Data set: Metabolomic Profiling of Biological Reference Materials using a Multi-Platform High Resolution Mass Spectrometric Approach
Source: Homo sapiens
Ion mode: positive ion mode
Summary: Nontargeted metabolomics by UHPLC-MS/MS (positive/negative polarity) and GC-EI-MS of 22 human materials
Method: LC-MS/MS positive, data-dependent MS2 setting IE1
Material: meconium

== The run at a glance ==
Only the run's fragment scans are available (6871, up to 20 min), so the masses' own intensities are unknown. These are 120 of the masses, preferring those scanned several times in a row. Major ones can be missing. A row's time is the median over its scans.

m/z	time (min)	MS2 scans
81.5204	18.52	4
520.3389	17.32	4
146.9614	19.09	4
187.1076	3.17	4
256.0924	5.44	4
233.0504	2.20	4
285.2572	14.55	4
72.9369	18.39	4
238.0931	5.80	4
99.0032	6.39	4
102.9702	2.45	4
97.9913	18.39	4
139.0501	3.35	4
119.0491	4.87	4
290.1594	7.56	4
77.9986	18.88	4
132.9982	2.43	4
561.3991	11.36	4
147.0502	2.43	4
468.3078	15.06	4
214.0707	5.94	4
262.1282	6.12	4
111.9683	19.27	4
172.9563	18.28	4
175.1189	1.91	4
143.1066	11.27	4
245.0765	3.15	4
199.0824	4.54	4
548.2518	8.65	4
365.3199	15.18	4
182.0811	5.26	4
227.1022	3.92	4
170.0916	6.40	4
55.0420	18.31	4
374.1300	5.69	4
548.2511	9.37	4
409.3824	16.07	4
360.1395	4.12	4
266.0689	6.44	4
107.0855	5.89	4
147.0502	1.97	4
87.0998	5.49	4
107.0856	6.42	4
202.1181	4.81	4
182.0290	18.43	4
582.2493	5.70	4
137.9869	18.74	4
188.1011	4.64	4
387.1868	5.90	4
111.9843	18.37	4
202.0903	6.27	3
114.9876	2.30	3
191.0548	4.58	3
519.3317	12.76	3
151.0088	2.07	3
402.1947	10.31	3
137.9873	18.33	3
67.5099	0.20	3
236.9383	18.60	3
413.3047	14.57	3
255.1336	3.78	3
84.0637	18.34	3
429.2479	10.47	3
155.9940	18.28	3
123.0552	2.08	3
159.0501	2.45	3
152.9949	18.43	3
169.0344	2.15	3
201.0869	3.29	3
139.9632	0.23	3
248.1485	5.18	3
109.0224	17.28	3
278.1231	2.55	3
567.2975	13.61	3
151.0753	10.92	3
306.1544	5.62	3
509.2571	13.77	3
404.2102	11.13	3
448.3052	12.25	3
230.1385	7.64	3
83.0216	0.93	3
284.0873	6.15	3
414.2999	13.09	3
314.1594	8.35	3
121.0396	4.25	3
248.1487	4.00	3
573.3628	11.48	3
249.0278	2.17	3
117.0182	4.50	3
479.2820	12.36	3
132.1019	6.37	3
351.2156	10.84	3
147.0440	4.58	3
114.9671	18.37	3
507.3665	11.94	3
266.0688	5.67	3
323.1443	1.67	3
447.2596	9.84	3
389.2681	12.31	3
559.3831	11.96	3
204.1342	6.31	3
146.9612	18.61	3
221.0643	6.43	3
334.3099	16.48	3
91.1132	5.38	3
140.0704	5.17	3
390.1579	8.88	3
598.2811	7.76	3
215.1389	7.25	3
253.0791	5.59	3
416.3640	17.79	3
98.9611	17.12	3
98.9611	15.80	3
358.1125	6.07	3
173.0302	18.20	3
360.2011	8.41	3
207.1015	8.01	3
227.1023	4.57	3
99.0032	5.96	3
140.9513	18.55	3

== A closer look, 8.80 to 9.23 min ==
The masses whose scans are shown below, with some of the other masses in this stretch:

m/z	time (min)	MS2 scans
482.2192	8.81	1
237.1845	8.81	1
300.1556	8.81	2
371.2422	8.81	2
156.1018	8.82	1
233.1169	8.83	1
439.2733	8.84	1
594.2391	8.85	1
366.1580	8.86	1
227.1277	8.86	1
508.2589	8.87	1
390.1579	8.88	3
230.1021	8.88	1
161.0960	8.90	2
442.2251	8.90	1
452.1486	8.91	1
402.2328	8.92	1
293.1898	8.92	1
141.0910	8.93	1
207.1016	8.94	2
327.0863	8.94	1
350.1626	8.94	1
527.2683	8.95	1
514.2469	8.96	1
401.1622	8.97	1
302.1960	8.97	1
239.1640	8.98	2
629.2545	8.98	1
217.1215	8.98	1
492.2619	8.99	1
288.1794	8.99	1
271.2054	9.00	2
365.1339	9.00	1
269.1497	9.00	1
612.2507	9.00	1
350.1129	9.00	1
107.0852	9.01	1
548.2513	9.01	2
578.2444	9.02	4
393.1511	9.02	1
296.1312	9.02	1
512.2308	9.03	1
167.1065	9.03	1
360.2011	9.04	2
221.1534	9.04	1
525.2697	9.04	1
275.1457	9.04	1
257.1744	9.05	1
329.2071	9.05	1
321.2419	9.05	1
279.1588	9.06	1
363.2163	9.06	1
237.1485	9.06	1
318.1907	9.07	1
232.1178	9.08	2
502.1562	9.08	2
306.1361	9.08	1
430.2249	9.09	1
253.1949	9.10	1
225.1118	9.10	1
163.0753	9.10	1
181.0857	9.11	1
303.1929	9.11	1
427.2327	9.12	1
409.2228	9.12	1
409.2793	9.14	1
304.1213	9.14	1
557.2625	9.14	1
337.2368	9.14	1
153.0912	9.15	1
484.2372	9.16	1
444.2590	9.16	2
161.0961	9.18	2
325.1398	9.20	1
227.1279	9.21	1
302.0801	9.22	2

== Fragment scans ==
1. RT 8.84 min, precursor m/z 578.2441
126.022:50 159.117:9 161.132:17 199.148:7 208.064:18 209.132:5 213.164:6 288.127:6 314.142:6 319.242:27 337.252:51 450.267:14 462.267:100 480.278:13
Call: Composition C26H44NO9S2+; not identified further. Estimated probability 1.00. Likely class: Steroids and steroid derivatives.
Annotated peaks: 126.022 C2H8NO3S+ | 159.117 C12H15+ | 161.132 C12H17+ | 199.148 C15H19+ | 208.064 C7H14NO4S+ | 209.132 C16H17+ | 213.164 C16H21+ | 288.127 C13H22NO4S+ | 314.142 C15H24NO4S+ | 319.242 C24H31+ | 337.252 C24H33O+ | 450.267 C25H40NO4S+ | 480.278 C26H42NO5S+

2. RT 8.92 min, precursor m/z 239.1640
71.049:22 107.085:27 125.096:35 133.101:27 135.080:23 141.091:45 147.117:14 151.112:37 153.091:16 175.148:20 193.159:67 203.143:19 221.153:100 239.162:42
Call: Likely formula C14H22O3 ([M+H]+, ion C14H23O3+). Estimated probability 0.84.
Annotated peaks: 71.049 C4H7O+ | 107.085 C8H11+ | 125.096 C8H13O+ | 133.101 C10H13+ | 135.080 C9H11O+ | 141.091 C8H13O2+ | 147.117 C11H15+ | 151.112 C10H15O+ | 153.091 C9H13O2+ | 175.148 C13H19+ | 193.159 C13H21O+ | 203.143 C14H19O+ | 221.153 C14H21O2+ | 239.162 C14H23O3+ precursor

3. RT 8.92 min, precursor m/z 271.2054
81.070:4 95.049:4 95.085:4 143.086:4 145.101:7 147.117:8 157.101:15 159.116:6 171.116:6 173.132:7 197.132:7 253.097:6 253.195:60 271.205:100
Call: Composition C19H27O+; not identified further. Estimated probability 1.00. Likely class: Steroids and steroid derivatives.
Annotated peaks: 81.070 C6H9+ | 95.049 C6H7O+ | 95.085 C7H11+ | 143.086 C11H11+ | 145.101 C11H13+ | 147.117 C11H15+ | 157.101 C12H13+ | 159.116 C12H15+ | 173.132 C13H17+ | 197.132 C15H17+ | 253.195 C19H25+ | 271.205 C19H27O+ precursor

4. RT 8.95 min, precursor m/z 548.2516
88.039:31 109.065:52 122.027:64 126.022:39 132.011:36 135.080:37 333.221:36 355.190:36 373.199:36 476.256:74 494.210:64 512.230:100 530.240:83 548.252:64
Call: Likely formula C25H41NO10S ([M+H]+, ion C25H42NO10S+). Estimated probability 0.76.
Annotated peaks: 88.039 C3H6NO2+ | 109.065 C7H9O+ | 122.027 C3H8NO2S+ | 126.022 C2H8NO3S+ | 132.011 C4H6NO2S+ | 135.080 C9H11O+ | 333.221 C24H29O+ | 355.190 C22H27O4+ | 512.230 C25H38NO8S+ | 530.240 C25H40NO9S+ | 548.252 C25H42NO10S+ precursor

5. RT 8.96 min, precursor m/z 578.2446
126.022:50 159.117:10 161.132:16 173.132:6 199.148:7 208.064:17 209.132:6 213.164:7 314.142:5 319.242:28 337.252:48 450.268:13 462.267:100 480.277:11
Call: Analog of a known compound (CC(CCC(=O)NCCS(=O)(=O)O)C1CCC2C3C(O)CC4CC(OS(=O)(=O)O)CCC4(C)C3CCC12C); mass difference -2.0157, -H2. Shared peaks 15, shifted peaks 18. So [M+H]+ of C26H43NO9S2. Most simply two fewer hydrogens (one more ring or double bond), position undetermined. The formula is firmer than the structure.
Annotated peaks: 126.022 C2H8NO3S+ | 159.117 C12H15+ | 161.132 C12H17+ | 173.132 C13H17+ | 199.148 C15H19+ | 208.064 C7H14NO4S+ | 209.132 C16H17+ | 213.164 C16H21+ | 314.142 C15H24NO4S+ | 319.242 C24H31+ | 337.252 C24H33O+

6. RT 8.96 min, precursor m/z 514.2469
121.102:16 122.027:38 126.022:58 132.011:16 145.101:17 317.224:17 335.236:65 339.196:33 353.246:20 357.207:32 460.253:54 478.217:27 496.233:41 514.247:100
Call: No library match. Formula: undetermined. By mass alone: 145.101 C11H13+, 121.102 C9H13+.

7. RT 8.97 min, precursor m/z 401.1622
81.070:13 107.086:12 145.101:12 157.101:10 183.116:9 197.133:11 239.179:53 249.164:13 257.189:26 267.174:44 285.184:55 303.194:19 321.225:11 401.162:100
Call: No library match. Candidate ion formulas, none certain: C22H26ClN2O3+, score 0.66. If right, neutral C22H25ClN2O3, [M+H]+. If C22H26ClN2O3+: peaks explained: 285.184 C19H25O2+, 267.174 C19H23O+, 257.189 C18H25O+, 249.164 C19H21+, 239.179 C18H23+, 197.133 C15H17+, 183.116 C14H15+, 157.101 C12H13+, 145.101 C11H13+, 107.086 C8H11+, 81.070 C6H9+.

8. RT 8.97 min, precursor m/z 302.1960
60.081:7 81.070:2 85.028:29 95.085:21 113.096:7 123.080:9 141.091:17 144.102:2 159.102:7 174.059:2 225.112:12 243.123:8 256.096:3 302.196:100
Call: Lipid: CAR 8:1;O (C15H27NO5, [M+H]+).
Annotated peaks: 60.081 C3H10N+ | 81.070 C6H9+ | 85.028 C4H5O2+ | 95.085 C7H11+ | 113.096 C7H13O+ | 123.080 C8H11O+ | 141.091 C8H13O2+ | 144.102 C7H14NO2+ | 159.102 C8H15O3+ | 225.112 C12H17O4+ | 243.123 C12H19O5+ | 302.196 C15H28NO5+ precursor

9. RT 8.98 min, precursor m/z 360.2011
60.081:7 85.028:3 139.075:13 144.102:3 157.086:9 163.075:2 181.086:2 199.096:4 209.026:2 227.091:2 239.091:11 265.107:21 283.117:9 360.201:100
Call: Likely formula C17H29NO7 ([M+H]+, ion C17H30NO7+). Estimated probability 0.91. Likely class: Fatty Acyls.
Annotated peaks: 60.081 C3H10N+ | 85.028 C4H5O2+ | 139.075 C8H11O2+ | 144.102 C7H14NO2+ | 157.086 C8H13O3+ | 163.075 C10H11O2+ | 181.086 C10H13O3+ | 199.096 C10H15O4+ | 227.091 C11H15O5+ | 265.107 C14H17O5+ | 283.117 C14H19O6+ | 360.201 C17H30NO7+ precursor

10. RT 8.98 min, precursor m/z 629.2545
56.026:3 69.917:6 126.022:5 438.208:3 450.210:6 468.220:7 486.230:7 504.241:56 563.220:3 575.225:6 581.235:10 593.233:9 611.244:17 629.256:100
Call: Ion C28H32F3N10O4+; neutral C28H31F3N10O4, RDBE 17; structure open.
Annotated peaks: 575.225 C28H26F3N10O+ | 581.235 C27H28F3N10O2+ | 593.233 C28H28F3N10O2+ | 611.244 C28H30F3N10O3+ | 629.256 C28H32F3N10O4+ precursor

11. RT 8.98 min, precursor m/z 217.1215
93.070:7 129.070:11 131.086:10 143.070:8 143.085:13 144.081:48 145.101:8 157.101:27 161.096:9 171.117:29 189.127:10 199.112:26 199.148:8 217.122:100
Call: Tentative composition C14H17O2+. Estimated probability 0.83.
Annotated peaks: 93.070 C7H9+ | 129.070 C10H9+ | 131.086 C10H11+ | 143.085 C11H11+ | 145.101 C11H13+ | 157.101 C12H13+ | 161.096 C11H13O+ | 171.117 C13H15+ | 189.127 C13H17O+ | 199.112 C14H15O+ | 217.122 C14H17O2+ precursor

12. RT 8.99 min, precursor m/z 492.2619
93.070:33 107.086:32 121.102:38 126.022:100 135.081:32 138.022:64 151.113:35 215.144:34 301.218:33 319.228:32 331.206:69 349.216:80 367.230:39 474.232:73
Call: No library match. Formula: undetermined. By mass alone: 107.086 C8H11+, 93.070 C7H9+.

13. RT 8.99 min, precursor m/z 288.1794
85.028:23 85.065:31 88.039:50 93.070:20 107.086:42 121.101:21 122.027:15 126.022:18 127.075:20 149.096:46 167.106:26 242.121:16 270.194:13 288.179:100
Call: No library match. Candidate ion formulas, none certain: C14H26NO5+, score 0.59. If right, neutral C14H25NO5, [M+H]+. If C14H26NO5+: assigned product ions: 167.106 C10H15O2+, 149.096 C10H13O+, 127.075 C7H11O2+, 121.101 C9H13+, 107.086 C8H11+, 93.070 C7H9+, 88.039 C3H6NO2+, 85.065 C5H9O+, 85.028 C4H5O2+.

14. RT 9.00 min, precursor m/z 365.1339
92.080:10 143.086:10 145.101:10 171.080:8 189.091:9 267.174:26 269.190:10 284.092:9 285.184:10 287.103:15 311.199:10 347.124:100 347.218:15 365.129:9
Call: Tentative composition C17H21N2O7+. Estimated probability 0.59.
Annotated peaks: 143.086 C11H11+ | 145.101 C11H13+ | 171.080 C12H11O+ | 189.091 C12H13O2+ | 284.092 C16H14NO4+ | 287.103 C15H15N2O4+ | 347.124 C17H19N2O6+

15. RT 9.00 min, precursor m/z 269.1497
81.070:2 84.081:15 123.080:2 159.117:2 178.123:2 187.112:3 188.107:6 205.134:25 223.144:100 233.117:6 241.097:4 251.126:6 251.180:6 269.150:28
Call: Likely formula C13H20N2O4 ([M+H]+, ion C13H21N2O4+). Estimated probability 0.89. Likely class: Carboxylic acids and derivatives.
Annotated peaks: 84.081 C5H10N+ | 188.107 C12H14NO+ | 205.134 C12H17N2O+ | 223.144 C12H19N2O2+ | 269.150 C13H21N2O4+ precursor
Candidates for C13H20N2O4 [M+H]+, with the chance of each: C#CC1CCOC1C(=O)NCCCCC(N)C(=O)O, p=10% | not listed, p=90%

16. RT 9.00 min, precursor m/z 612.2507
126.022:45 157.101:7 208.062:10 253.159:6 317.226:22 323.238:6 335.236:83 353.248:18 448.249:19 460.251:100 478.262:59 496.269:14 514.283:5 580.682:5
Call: Likely formula C26H45NO11S2 ([M+H]+, ion C26H46NO11S2+). Estimated probability 0.92. Likely class: Steroids and steroid derivatives.
Annotated peaks: 126.022 C2H8NO3S+ | 157.101 C12H13+ | 253.159 C18H21O+ | 317.226 C24H29+ | 335.236 C24H31O+ | 353.248 C24H33O2+ | 514.283 C26H44NO7S+
Candidates for C26H45NO11S2 [M+H]+, with the chance of each: CC(CCC(=O)NCCS(=O)(=O)O)C1CCC2C3C(O)CC4CC(OS(=O)(=O)O)CCC4(CO)C3CC(O)C12C (in silico), p=7% | CC(CCC(=O)NCCS(=O)(=O)O)C1CCC2C3C(O)CC4CC(OS(=O)(=O)O)CCC4(C)C3CC(O)C12CO (in silico), p=5% | not listed, p=88%

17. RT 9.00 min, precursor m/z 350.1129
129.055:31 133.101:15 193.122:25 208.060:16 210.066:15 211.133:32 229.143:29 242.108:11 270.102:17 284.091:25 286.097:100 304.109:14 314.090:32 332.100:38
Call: Tentative composition C19H16N3O4+. Estimated probability 0.68.
Annotated peaks: 129.055 C6H9O3+ | 208.060 C10H10NO4+ | 210.066 C12H8N3O+ | 270.102 C18H12N3+ | 284.091 C16H14NO4+ | 286.097 C18H12N3O+

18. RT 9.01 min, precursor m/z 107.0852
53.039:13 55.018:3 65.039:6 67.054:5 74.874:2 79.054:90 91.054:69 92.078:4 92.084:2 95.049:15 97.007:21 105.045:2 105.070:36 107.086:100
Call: Composition C8H11+; not identified further. Estimated probability 1.00.
Annotated peaks: 53.039 C4H5+ | 65.039 C5H5+ | 67.054 C5H7+ | 79.054 C6H7+ | 91.054 C7H7+ | 107.086 C8H11+ precursor
Candidates for C8H12O [M+H-H2O]+, with the chance of each: 2,5-dimethylcyclohexa-2,4-dien-1-ol, CC1=CC=C(C)C(O)C1, p=7% | 1,5-dimethylcyclohexa-2,4-dien-1-ol, CC1=CC=CC(C)(O)C1, p=6% | 1,4-dimethylcyclohexa-2,4-dien-1-ol, CC1=CCC(C)(O)C=C1, p=5% | not listed, p=82%

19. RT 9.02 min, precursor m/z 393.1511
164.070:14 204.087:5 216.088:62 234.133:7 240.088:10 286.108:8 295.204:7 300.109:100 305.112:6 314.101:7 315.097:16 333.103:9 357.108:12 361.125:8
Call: Tentative composition C16H21N6O6+. A better scan would help confirm this. Estimated probability 0.72.
Annotated peaks: 164.070 C9H10NO2+ | 216.088 C10H10N5O+ | 240.088 C12H10N5O+ | 300.109 C14H14N5O3+ | 357.108 C16H15N5O5+• | 361.125 C15H17N6O5+
Candidates for C16H20N6O6 [M+H]+, with the chance of each: COC(=O)NC(C(=O)OC)C(O)Cc1c(C)nc2n(C)c3nc[nH]c3c(=O)n12, p=41% | not listed, p=59%

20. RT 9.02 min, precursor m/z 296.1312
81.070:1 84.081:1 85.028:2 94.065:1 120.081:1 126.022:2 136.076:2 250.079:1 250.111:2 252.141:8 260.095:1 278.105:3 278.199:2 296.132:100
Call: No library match. Formula: undetermined. Mass differences fit CO2 to 252.141. By mass alone: 136.076 C8H10NO+, 120.081 C8H10N+, 94.065 C6H8N+, 85.028 C4H5O2+, 84.081 C5H10N+, 81.070 C6H9+.

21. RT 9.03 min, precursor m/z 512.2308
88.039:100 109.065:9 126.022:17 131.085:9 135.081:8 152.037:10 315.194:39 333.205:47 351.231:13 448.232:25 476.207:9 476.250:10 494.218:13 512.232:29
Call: Elutes with scan 4, and the two masses fit one molecule, C25H41NO10S, as [M+H]+ there and [M+H-2H2O]+ here. Without that clue: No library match. Formula: undetermined. By mass alone: 135.081 C9H11O+, 131.085 C10H11+, 109.065 C7H9O+, 88.039 C3H6NO2+.

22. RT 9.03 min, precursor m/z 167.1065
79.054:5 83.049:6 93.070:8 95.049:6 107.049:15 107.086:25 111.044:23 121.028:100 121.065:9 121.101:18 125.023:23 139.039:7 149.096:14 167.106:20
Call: Composition C10H15O2+; not identified further. May be an in-source fragment.

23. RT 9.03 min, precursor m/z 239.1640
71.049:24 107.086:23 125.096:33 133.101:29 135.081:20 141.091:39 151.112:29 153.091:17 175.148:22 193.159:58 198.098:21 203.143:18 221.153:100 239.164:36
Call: Composition C14H23O3+; not identified further. Estimated probability 1.00.
Annotated peaks: 71.049 C4H7O+ | 107.086 C8H11+ | 125.096 C8H13O+ | 133.101 C10H13+ | 135.081 C9H11O+ | 141.091 C8H13O2+ | 151.112 C10H15O+ | 153.091 C9H13O2+ | 175.148 C13H19+ | 193.159 C13H21O+ | 203.143 C14H19O+ | 221.153 C14H21O2+ | 239.164 C14H23O3+ precursor

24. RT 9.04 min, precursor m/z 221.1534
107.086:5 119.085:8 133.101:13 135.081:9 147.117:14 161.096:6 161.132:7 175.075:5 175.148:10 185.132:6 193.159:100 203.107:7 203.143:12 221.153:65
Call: Composition C14H21O2+; not identified further. Estimated probability 1.00.
Annotated peaks: 107.086 C8H11+ | 119.085 C9H11+ | 133.101 C10H13+ | 135.081 C9H11O+ | 147.117 C11H15+ | 161.096 C11H13O+ | 161.132 C12H17+ | 175.148 C13H19+ | 185.132 C14H17+ | 193.159 C13H21O+ | 203.143 C14H19O+ | 221.153 C14H21O2+ precursor

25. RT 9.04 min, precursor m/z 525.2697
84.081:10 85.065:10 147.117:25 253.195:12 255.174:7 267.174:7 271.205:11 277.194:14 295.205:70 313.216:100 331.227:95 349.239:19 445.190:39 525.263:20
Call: Composition C27H41O10+; not identified further. Estimated probability 0.95. Likely class: Steroids and steroid derivatives.
Annotated peaks: 85.065 C5H9O+ | 147.117 C11H15+ | 253.195 C19H25+ | 255.174 C18H23O+ | 267.174 C19H23O+ | 271.205 C19H27O+ | 277.194 C21H25+ | 295.205 C21H27O+ | 313.216 C21H29O2+ | 331.227 C21H31O3+ | 525.263 C27H41O10+ precursor

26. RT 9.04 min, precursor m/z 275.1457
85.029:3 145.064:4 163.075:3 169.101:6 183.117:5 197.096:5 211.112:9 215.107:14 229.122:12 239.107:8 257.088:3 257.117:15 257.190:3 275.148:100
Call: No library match. Formula: undetermined. By mass alone: 169.101 C13H13+.

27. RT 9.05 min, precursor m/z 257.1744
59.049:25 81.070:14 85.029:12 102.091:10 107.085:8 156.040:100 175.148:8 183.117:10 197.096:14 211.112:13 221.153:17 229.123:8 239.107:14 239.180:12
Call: Tentative composition C14H25O4+. Another ion of the same compound would help confirm this.

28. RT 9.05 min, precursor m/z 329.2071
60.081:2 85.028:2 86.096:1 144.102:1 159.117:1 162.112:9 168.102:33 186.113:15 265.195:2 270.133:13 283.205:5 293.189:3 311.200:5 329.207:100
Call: Tentative composition C16H29N2O5+. Estimated probability 0.79.
Annotated peaks: 60.081 C3H10N+ | 85.028 C4H5O2+ | 86.096 C5H12N+ | 162.112 C7H16NO3+ | 168.102 C9H14NO2+ | 186.113 C9H16NO3+ | 270.133 C13H20NO5+ | 329.207 C16H29N2O5+ precursor

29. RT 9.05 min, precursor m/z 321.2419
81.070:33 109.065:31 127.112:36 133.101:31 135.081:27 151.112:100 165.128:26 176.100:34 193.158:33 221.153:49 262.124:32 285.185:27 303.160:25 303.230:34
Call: Composition C20H33O3+; not identified further. Estimated probability 0.99.
Annotated peaks: 81.070 C6H9+ | 109.065 C7H9O+ | 127.112 C8H15O+ | 133.101 C10H13+ | 135.081 C9H11O+ | 151.112 C10H15O+ | 165.128 C11H17O+ | 193.158 C13H21O+ | 221.153 C14H21O2+

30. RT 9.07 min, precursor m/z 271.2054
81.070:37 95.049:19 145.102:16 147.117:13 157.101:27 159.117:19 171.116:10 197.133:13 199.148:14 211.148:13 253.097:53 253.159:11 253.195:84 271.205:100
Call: Composition C19H27O+; not identified further. Estimated probability 1.00.
Annotated peaks: 81.070 C6H9+ | 95.049 C6H7O+ | 145.102 C11H13+ | 147.117 C11H15+ | 157.101 C12H13+ | 159.117 C12H15+ | 197.133 C15H17+ | 199.148 C15H19+ | 211.148 C16H19+ | 253.195 C19H25+ | 271.205 C19H27O+ precursor

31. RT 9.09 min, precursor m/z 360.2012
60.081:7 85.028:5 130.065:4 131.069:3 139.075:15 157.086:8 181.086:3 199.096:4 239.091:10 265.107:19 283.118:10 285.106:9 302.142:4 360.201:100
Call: Likely formula C17H29NO7 ([M+H]+, ion C17H30NO7+). Estimated probability 0.88. Likely class: Fatty Acyls.
Annotated peaks: 60.081 C3H10N+ | 85.028 C4H5O2+ | 130.065 C9H8N+ | 139.075 C8H11O2+ | 157.086 C8H13O3+ | 181.086 C10H13O3+ | 199.096 C10H15O4+ | 265.107 C14H17O5+ | 283.118 C14H19O6+ | 360.201 C17H30NO7+ precursor

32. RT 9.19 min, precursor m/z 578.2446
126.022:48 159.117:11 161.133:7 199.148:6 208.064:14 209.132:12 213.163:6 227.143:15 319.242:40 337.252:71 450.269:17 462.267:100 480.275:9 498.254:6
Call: Composition C26H44NO9S2+; not identified further. Estimated probability 1.00. Likely class: Steroids and steroid derivatives.
Annotated peaks: 126.022 C2H8NO3S+ | 159.117 C12H15+ | 161.133 C12H17+ | 199.148 C15H19+ | 208.064 C7H14NO4S+ | 209.132 C16H17+ | 213.163 C16H21+ | 227.143 C16H19O+ | 319.242 C24H31+ | 337.252 C24H33O+

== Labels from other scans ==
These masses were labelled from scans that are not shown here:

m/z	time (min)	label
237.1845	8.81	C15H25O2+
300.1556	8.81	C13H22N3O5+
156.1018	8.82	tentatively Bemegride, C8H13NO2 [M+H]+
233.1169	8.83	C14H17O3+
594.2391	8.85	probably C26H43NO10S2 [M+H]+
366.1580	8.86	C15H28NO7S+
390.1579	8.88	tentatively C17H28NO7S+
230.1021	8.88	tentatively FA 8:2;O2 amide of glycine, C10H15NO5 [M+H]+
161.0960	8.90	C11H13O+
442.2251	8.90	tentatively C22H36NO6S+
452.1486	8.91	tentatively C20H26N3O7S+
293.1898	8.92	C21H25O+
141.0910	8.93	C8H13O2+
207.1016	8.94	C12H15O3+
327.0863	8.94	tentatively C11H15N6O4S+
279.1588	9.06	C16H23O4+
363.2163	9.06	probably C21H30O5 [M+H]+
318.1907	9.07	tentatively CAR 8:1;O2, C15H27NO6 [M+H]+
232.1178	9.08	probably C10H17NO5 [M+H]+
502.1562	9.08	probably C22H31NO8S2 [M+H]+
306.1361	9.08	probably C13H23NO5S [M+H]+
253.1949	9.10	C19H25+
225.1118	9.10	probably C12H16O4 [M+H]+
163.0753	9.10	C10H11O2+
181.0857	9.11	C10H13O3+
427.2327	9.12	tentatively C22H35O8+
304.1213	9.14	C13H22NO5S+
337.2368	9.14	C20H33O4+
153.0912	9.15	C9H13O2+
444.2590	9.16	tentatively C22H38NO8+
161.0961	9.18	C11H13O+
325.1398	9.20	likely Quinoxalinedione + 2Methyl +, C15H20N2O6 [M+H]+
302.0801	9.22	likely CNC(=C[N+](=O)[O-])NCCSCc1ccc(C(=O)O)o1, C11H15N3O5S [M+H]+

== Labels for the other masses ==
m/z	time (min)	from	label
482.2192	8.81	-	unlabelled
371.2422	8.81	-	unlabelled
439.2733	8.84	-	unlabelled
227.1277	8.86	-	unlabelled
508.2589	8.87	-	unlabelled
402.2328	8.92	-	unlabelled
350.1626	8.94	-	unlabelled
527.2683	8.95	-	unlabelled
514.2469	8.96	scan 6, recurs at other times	unlabelled (perhaps background, or a peak's tail)
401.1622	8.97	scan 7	unlabelled
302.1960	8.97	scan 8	CAR 8:1;O, C15H27NO5 [M+H]+
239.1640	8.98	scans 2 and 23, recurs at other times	probably C14H22O3 [M+H]+ (perhaps background, or a peak's tail)
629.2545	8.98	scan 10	C28H32F3N10O4+
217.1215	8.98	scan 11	tentatively C14H17O2+
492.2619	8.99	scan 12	unlabelled
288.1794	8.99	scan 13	unlabelled
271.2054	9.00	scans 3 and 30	C19H27O+
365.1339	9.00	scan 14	tentatively C17H21N2O7+
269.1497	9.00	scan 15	probably C13H20N2O4 [M+H]+
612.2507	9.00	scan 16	probably C26H45NO11S2 [M+H]+
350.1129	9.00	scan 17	tentatively C19H16N3O4+
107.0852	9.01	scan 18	C8H11+
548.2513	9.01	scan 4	probably C25H41NO10S [M+H]+
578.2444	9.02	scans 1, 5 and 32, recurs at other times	probably C26H43NO9S2 [M+H]+ (perhaps background, or a peak's tail)
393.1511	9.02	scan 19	tentatively C16H21N6O6+
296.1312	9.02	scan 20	unlabelled
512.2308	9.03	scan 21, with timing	probably [M+H-2H2O]+ of the molecule that gives 548.2513 (C25H41NO10S)
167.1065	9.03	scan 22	probably C10H15O2+
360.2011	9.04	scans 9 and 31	probably C17H29NO7 [M+H]+
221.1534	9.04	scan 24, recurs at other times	C14H21O2+ (perhaps background, or a peak's tail)
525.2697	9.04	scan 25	C27H41O10+
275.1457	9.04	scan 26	unlabelled
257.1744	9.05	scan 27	tentatively C14H25O4+
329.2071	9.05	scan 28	tentatively C16H29N2O5+
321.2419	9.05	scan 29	C20H33O3+
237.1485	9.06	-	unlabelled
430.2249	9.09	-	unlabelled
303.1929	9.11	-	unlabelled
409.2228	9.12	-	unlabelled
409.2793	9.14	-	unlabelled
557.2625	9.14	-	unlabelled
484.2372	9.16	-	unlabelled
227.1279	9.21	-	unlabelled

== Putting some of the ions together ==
- At 9.01 min, 2 masses probably come from one molecule, C25H41NO10S: 548.2513 [M+H]+ and 512.2308 [M+H-2H2O]+.